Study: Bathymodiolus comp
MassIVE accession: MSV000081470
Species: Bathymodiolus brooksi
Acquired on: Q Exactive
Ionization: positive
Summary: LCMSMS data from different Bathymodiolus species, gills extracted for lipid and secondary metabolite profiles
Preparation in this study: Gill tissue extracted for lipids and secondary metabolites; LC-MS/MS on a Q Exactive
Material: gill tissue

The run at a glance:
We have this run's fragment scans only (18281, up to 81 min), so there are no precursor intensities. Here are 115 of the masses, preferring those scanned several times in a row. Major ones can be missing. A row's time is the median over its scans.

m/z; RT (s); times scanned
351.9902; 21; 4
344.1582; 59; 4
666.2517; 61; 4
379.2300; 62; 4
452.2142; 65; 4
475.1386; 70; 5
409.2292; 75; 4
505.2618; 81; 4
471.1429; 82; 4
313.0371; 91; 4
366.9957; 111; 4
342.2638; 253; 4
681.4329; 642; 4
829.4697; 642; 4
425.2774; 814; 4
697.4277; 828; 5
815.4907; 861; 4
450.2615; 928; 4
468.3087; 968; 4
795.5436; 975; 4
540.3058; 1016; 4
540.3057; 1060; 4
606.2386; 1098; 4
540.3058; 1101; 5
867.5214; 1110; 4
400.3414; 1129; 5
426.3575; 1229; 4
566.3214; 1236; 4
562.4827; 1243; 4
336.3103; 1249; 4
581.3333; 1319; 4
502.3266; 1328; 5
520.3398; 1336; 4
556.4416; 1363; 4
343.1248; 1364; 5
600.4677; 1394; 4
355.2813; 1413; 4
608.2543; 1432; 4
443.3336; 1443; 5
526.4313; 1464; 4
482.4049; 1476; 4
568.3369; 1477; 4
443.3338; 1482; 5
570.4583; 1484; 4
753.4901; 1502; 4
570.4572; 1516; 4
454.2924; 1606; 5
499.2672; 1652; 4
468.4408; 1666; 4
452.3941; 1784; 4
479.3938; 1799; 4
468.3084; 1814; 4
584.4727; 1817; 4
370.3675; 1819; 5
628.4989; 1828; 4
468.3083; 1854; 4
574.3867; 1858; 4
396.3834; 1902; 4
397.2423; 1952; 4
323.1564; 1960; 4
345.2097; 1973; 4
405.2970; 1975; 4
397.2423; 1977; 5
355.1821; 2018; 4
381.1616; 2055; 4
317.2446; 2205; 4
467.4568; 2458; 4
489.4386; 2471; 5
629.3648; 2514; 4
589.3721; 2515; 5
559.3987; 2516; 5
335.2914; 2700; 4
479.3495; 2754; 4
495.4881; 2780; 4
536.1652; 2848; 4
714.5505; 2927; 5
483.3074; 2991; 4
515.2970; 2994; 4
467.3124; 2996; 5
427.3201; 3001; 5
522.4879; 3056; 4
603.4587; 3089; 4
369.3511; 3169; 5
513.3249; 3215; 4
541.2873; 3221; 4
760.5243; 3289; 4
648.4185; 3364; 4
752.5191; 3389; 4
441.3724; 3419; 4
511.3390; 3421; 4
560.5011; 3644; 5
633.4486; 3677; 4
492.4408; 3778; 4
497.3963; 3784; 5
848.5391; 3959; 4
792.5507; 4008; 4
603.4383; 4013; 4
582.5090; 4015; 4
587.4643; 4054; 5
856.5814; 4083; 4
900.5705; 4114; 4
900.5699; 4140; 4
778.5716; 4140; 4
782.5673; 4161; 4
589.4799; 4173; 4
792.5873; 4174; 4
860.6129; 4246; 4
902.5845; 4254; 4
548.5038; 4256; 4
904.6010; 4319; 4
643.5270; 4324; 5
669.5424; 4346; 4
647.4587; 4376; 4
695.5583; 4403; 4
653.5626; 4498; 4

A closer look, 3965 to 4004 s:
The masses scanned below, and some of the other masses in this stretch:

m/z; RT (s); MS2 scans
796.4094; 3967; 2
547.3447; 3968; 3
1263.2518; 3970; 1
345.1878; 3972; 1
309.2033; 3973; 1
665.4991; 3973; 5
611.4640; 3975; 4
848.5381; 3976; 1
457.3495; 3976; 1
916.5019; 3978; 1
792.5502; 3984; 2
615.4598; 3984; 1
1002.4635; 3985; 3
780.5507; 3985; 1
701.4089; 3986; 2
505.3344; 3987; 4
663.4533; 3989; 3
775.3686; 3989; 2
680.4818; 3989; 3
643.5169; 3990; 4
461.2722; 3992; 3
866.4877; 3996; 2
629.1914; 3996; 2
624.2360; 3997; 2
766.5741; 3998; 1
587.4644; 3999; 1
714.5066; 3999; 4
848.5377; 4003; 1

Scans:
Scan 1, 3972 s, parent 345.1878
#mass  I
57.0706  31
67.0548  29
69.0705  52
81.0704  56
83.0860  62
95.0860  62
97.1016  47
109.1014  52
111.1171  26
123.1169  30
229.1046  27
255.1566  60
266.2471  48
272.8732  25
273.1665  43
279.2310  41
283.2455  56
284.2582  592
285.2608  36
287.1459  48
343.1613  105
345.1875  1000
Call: By mass alone: 123.1169 C9H15+, 109.1014 C8H13+, 97.1016 C7H13+, 95.0860 C7H11+, 83.0860 C6H11+, 81.0704 C6H9+, 69.0705 C5H9+. Formula: undetermined. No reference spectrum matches.

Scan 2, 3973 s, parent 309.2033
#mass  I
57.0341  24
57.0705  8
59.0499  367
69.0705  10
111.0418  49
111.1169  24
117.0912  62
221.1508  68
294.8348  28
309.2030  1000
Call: Tentatively 2,2,4-Trimethyl-1,3-pentadienol diisobutyrate, CC(C)C(=O)OCC(C)(C)C(OC(=O)C(C)C)C(C)C or a related isomer (C16H30O4, [M+Na]+).
Fragment ions:
m/z 57.0341 C3H5O+
m/z 59.0499 C3H7O+
m/z 111.0418 C4H8NaO2+
m/z 111.1169 C8H15+
m/z 117.0912 C6H13O2+
m/z 221.1508 C12H22NaO2+ loss of C4H8O2
m/z 309.2030 precursor
Chance of each structure for C16H30O4 [M+Na]+:
2,2,4-Trimethyl-1,3-pentadienol diisobutyrate, CC(C)C(=O)OCC(C)(C)C(OC(=O)C(C)C)C(C)C, p=0.30
other, p=0.70

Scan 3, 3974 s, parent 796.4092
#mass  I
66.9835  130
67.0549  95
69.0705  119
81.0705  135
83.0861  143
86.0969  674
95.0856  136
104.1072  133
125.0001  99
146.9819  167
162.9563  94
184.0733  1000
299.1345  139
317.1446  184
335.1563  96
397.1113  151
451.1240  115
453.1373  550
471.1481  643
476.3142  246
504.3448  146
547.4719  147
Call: By mass alone: 104.1072 C5H14NO+, 95.0856 C7H11+, 86.0969 C5H12N+, 83.0861 C6H11+, 81.0705 C6H9+, 69.0705 C5H9+, 67.0549 C5H7+. Formula: undetermined. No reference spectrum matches.

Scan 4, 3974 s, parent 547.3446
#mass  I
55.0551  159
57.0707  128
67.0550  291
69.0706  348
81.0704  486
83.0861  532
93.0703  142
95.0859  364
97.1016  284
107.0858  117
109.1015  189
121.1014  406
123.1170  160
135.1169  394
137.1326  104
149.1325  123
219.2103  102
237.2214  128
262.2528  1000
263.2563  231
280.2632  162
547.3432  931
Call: By mass alone: 149.1325 C11H17+, 137.1326 C10H17+, 135.1169 C10H15+, 123.1170 C9H15+, 121.1014 C9H13+, 109.1015 C8H13+, 107.0858 C8H11+, 97.1016 C7H13+, 95.0859 C7H11+, 93.0703 C7H9+, 83.0861 C6H11+, 81.0704 C6H9+, 69.0706 C5H9+. Formula: undetermined. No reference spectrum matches.

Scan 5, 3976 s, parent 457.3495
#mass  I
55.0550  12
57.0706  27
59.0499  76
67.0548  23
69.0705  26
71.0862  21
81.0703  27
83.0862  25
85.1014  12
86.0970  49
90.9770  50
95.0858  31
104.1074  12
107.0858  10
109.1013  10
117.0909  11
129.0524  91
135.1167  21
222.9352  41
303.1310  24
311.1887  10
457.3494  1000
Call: By mass alone: 117.0909 C6H13O2+, 109.1013 C8H13+, 107.0858 C8H11+, 104.1074 C5H14NO+, 95.0858 C7H11+, 86.0970 C5H12N+, 85.1014 C6H13+, 83.0862 C6H11+, 81.0703 C6H9+, 71.0862 C5H11+, 69.0705 C5H9+, 67.0548 C5H7+. Formula: undetermined. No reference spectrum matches.

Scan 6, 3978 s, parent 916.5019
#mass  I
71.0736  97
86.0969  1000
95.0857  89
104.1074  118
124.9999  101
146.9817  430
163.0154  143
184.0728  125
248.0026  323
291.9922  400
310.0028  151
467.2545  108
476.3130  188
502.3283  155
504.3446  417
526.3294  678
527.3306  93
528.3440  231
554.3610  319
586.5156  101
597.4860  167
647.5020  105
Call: By mass alone: 104.1074 C5H14NO+, 95.0857 C7H11+, 86.0969 C5H12N+. Formula: undetermined. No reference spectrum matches.

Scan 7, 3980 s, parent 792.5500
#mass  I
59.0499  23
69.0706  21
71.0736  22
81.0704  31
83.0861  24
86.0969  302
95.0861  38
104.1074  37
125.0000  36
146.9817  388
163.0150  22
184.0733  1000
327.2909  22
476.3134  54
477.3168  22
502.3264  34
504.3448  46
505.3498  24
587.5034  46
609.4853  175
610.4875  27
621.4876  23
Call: Best ion formula, uncertain: C43H80NNaO8P+. Likely class: Glycerophospholipids.
Fragment ions:
m/z 86.0969 C5H12N+
m/z 146.9817 C2H5NaO4P+

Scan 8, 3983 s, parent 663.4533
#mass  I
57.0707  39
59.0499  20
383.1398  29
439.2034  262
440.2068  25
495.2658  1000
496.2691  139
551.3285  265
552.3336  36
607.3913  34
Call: [M+H]+ of C42H63O4P, probably Tris(2,4-di-tert-butylphenyl)phosphate, CC(C)(C)c1ccc(OP(=O)(Oc2ccc(C(C)(C)C)cc2C(C)(C)C)Oc2ccc(C(C)(C)C)cc2C(C)(C)C)c(C(C)(C)C)c1. Likely class: Organic phosphoric acids and derivatives.
Fragment ions:
m/z 439.2034 C26H32O4P+
m/z 495.2658 C30H40O4P+
m/z 551.3285 C34H48O4P+
Chance of each structure for C42H63O4P [M+H]+:
Tris(2,4-di-tert-butylphenyl)phosphate, CC(C)(C)c1ccc(OP(=O)(Oc2ccc(C(C)(C)C)cc2C(C)(C)C)Oc2ccc(C(C)(C)C)cc2C(C)(C)C)c(C(C)(C)C)c1, p=0.83
other, p=0.17

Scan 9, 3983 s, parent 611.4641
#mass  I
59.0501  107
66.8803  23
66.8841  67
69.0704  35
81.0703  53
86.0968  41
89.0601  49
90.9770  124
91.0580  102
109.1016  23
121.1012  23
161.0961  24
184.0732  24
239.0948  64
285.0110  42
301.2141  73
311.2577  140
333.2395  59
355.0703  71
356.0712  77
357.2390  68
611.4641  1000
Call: By mass alone: 161.0961 C11H13O+, 121.1012 C9H13+, 109.1016 C8H13+, 89.0601 C4H9O2+, 86.0968 C5H12N+, 81.0703 C6H9+, 69.0704 C5H9+. Formula: undetermined. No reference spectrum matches.

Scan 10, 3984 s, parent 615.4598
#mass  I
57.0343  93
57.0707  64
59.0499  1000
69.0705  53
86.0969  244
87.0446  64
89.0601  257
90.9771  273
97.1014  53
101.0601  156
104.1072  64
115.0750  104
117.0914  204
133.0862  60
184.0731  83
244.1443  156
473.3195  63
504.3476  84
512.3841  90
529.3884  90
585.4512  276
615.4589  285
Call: Neutral losses: CH2O to 585.4512. By mass alone: 133.0862 C6H13O3+, 117.0914 C6H13O2+, 104.1072 C5H14NO+, 101.0601 C5H9O2+, 97.1014 C7H13+, 89.0601 C4H9O2+, 87.0446 C4H7O2+, 86.0969 C5H12N+, 69.0705 C5H9+. Formula: undetermined. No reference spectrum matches.

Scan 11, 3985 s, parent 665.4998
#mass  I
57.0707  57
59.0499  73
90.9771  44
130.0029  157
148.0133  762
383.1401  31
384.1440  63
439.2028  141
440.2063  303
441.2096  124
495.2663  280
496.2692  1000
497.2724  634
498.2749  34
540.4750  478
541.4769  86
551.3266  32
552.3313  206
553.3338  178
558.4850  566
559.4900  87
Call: The ion is C36H71N2NaO5P+. This ion alone may not settle the call. Some main peaks are unassigned, so the spectrum may be mixed.

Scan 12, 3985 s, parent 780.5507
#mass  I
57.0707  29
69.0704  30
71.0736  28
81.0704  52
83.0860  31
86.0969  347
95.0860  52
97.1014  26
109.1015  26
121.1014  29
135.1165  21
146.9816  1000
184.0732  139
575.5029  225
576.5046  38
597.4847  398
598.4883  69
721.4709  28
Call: Likely formula C42H80NO8P ([M+Na]+, ion C42H80NNaO8P+). Likely class: Glycerophospholipids.
Fragment ions:
m/z 81.0704 C6H9+
m/z 86.0969 C5H12N+
m/z 95.0860 C7H11+
m/z 146.9816 C2H5NaO4P+
m/z 575.5029 C35H68NaO4+

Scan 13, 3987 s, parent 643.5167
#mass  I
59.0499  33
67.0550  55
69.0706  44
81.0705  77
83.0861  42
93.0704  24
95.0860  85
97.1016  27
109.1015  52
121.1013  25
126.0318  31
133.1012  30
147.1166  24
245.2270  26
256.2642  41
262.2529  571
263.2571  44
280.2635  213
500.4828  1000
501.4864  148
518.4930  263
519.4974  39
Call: Tentatively CCCCCCCCCC=CCCC=CC(O)C(COP(=O)(O)CCN)NC(=O)CCCCCCCCCCCCCCC or a related isomer (C36H71N2O5P, [M+H]+). Likely class: Sphingolipids.
Fragment ions:
m/z 67.0550 C5H7+
m/z 69.0706 C5H9+
m/z 81.0705 C6H9+
m/z 83.0861 C6H11+
m/z 95.0860 C7H11+
m/z 109.1015 C8H13+
m/z 256.2642 C16H34NO+
m/z 262.2529 C18H32N+
m/z 280.2635 C18H34NO+
m/z 500.4828 C34H62NO+
m/z 518.4930 C34H64NO2+
Chance of each structure for C36H71N2O5P [M+H]+:
CCCCCCCCCC=CCCC=CC(O)C(COP(=O)(O)CCN)NC(=O)CCCCCCCCCCCCCCC, p=0.28
other, p=0.72

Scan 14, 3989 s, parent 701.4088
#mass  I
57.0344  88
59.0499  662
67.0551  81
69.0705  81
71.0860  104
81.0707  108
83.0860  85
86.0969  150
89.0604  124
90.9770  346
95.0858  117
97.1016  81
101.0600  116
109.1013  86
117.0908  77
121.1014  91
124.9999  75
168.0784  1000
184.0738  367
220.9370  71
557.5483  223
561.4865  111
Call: Elutes with scan 8, and together they fit one molecule, C42H63O4P, as [M+H]+ there and [M+K]+ here. Without that clue: By mass alone: 121.1014 C9H13+, 117.0908 C6H13O2+, 109.1013 C8H13+, 101.0600 C5H9O2+, 97.1016 C7H13+, 95.0858 C7H11+, 89.0604 C4H9O2+, 86.0969 C5H12N+, 83.0860 C6H11+, 71.0860 C5H11+, 69.0705 C5H9+. Formula: undetermined. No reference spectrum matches.

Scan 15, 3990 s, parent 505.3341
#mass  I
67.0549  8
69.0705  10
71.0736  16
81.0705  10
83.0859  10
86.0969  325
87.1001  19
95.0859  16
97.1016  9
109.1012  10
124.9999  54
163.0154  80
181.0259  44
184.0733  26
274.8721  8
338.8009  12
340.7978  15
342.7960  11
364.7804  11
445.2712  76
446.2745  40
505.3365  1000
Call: By mass alone: 95.0859 C7H11+, 86.0969 C5H12N+. Formula: undetermined. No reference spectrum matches.

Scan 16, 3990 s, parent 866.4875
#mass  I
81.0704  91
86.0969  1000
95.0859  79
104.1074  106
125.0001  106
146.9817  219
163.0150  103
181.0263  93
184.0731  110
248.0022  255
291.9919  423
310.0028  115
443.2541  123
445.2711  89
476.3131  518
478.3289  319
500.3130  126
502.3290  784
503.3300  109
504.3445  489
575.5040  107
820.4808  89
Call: By mass alone: 104.1074 C5H14NO+, 95.0859 C7H11+, 86.0969 C5H12N+, 81.0704 C6H9+. Formula: undetermined. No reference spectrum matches.

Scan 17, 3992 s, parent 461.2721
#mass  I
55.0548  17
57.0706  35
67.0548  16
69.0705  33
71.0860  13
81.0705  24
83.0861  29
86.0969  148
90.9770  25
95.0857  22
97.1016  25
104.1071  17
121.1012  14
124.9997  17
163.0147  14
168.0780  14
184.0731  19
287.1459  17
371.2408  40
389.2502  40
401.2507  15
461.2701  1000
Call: By mass alone: 121.1012 C9H13+, 104.1071 C5H14NO+, 97.1016 C7H13+, 95.0857 C7H11+, 86.0969 C5H12N+, 83.0861 C6H11+, 81.0705 C6H9+, 71.0860 C5H11+, 69.0705 C5H9+, 67.0548 C5H7+, 55.0548 C4H7+. Formula: undetermined. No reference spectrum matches.

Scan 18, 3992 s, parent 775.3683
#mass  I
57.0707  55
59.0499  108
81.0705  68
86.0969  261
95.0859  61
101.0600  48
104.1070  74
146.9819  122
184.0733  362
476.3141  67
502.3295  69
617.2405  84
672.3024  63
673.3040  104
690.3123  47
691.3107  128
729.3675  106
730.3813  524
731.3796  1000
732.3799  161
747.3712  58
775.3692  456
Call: Neutral losses: CO2 to 731.3796. By mass alone: 104.1070 C5H14NO+, 95.0859 C7H11+, 86.0969 C5H12N+, 81.0705 C6H9+. Formula: undetermined. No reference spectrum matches.

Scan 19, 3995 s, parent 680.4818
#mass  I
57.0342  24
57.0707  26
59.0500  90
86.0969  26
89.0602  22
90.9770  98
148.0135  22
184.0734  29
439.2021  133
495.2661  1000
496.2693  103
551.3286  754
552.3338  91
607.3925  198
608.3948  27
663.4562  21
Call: This mass peaks at the same time as that of scan 8, and together they fit one molecule, C42H63O4P, as [M+H]+ there and [M+NH4]+ here. Tentatively Tris(2,4-di-tert-butylphenyl)phosphate, CC(C)(C)c1ccc(OP(=O)(Oc2ccc(C(C)(C)C)cc2C(C)(C)C)Oc2ccc(C(C)(C)C)cc2C(C)(C)C)c(C(C)(C)C)c1 (C42H63O4P, [M+NH4]+). Likely class: Organic phosphoric acids and derivatives.
Fragment ions:
m/z 59.0500 C3H7O+
m/z 495.2661 C30H40O4P+
m/z 551.3286 C34H48O4P+
m/z 607.3925 C38H56O4P+ loss of C4H11N
Chance of each structure for C42H63O4P [M+NH4]+:
Tris(2,4-di-tert-butylphenyl)phosphate, CC(C)(C)c1ccc(OP(=O)(Oc2ccc(C(C)(C)C)cc2C(C)(C)C)Oc2ccc(C(C)(C)C)cc2C(C)(C)C)c(C(C)(C)C)c1, p=0.61
other, p=0.39

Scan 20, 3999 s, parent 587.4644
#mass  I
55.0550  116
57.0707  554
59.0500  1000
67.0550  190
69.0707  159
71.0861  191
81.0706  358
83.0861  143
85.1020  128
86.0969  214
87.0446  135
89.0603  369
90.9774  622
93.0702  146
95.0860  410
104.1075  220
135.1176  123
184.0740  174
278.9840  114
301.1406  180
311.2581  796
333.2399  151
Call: By mass alone: 135.1176 C10H15+, 104.1075 C5H14NO+, 95.0860 C7H11+, 93.0702 C7H9+, 89.0603 C4H9O2+, 87.0446 C4H7O2+, 86.0969 C5H12N+, 83.0861 C6H11+, 81.0706 C6H9+, 71.0861 C5H11+. Formula: undetermined. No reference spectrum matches.

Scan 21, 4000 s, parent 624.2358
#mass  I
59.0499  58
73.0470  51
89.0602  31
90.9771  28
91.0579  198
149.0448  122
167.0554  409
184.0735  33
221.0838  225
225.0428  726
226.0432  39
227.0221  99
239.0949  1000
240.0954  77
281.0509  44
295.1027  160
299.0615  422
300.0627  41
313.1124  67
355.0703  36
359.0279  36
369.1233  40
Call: Likely siloxane background ion.

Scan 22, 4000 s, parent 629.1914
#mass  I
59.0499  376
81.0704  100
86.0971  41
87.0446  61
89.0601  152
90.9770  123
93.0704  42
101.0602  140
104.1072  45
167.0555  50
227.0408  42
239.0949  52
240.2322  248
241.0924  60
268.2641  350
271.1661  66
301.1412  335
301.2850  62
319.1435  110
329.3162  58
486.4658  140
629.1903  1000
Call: By mass alone: 104.1072 C5H14NO+, 101.0602 C5H9O2+, 93.0704 C7H9+, 89.0601 C4H9O2+, 87.0446 C4H7O2+, 86.0971 C5H12N+, 81.0704 C6H9+. Formula: undetermined. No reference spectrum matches.

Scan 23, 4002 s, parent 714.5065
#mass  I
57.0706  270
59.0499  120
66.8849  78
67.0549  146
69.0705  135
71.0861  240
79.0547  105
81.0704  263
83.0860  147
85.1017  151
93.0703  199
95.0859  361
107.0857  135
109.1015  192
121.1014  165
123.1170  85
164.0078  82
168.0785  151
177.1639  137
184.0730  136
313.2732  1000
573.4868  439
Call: The ion is C39H73NO8P+. Likely class: Glycerophospholipids.
Fragment ions:
m/z 57.0706 C4H9+
m/z 59.0499 C3H7O+
m/z 67.0549 C5H7+
m/z 69.0705 C5H9+
m/z 71.0861 C5H11+
m/z 79.0547 C6H7+
m/z 81.0704 C6H9+
m/z 83.0860 C6H11+
m/z 85.1017 C6H13+
m/z 93.0703 C7H9+
m/z 95.0859 C7H11+
m/z 107.0857 C8H11+
m/z 109.1015 C8H13+
m/z 121.1014 C9H13+
m/z 123.1170 C9H15+
m/z 168.0785 C5H15NO3P+
m/z 177.1639 C13H21+
m/z 184.0730 C5H15NO4P+

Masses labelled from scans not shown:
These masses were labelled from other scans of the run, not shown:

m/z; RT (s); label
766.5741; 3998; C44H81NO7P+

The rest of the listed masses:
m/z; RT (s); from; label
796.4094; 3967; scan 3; unknown
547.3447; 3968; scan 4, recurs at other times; unknown (perhaps background, or a peak's tail)
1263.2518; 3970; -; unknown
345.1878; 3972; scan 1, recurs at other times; unknown (perhaps background, or a peak's tail)
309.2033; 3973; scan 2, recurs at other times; tentatively 2,2,4-Trimethyl-1,3-pentadienol diisobutyrate or an isomer, C16H30O4 [M+Na]+, usually a lab contaminant (perhaps background, or a peak's tail)
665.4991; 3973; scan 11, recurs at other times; probably C36H71N2NaO5P+ (the spectrum may be mixed) (perhaps background, or a peak's tail)
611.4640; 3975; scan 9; unknown
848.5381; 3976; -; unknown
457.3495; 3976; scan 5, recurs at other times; unknown (perhaps background, or a peak's tail)
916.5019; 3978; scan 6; unknown
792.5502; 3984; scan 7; tentatively C43H80NNaO8P+
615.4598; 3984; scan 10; unknown
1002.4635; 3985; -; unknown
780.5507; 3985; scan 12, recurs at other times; probably C42H80NO8P [M+Na]+ (perhaps background, or a peak's tail)
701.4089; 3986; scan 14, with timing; probably [M+K]+ of the molecule that gives 663.4533 (likely Tris(2,4-di-tert-butylphenyl)phosphate), usually a lab contaminant
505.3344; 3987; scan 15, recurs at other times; unknown (perhaps background, or a peak's tail)
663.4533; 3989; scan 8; likely Tris(2,4-di-tert-butylphenyl)phosphate, C42H63O4P [M+H]+, usually a lab contaminant
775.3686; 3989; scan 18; unknown
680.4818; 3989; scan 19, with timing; probably [M+NH4]+ of the molecule that gives 663.4533 (likely Tris(2,4-di-tert-butylphenyl)phosphate), usually a lab contaminant
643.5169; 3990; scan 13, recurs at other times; tentatively CCCCCCCCCC=CCCC=CC(O)C(COP(=O)(O)CCN)NC(=O)CCCCCCCCCCCCCCC or an isomer, C36H71N2O5P [M+H]+ (perhaps background, or a peak's tail)
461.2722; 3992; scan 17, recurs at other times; unknown (perhaps background, or a peak's tail)
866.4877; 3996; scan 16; unknown
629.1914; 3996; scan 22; unknown
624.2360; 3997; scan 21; probably a siloxane background ion
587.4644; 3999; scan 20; unknown
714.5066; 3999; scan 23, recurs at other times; C39H73NO8P+ (perhaps background, or a peak's tail)
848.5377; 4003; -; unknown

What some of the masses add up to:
- At 3989 s, 3 masses probably come from one molecule, likely Tris(2,4-di-tert-butylphenyl)phosphate (C42H63O4P), usually a lab contaminant: 663.4533 [M+H]+, 680.4818 [M+NH4]+ and 701.4089 [M+K]+.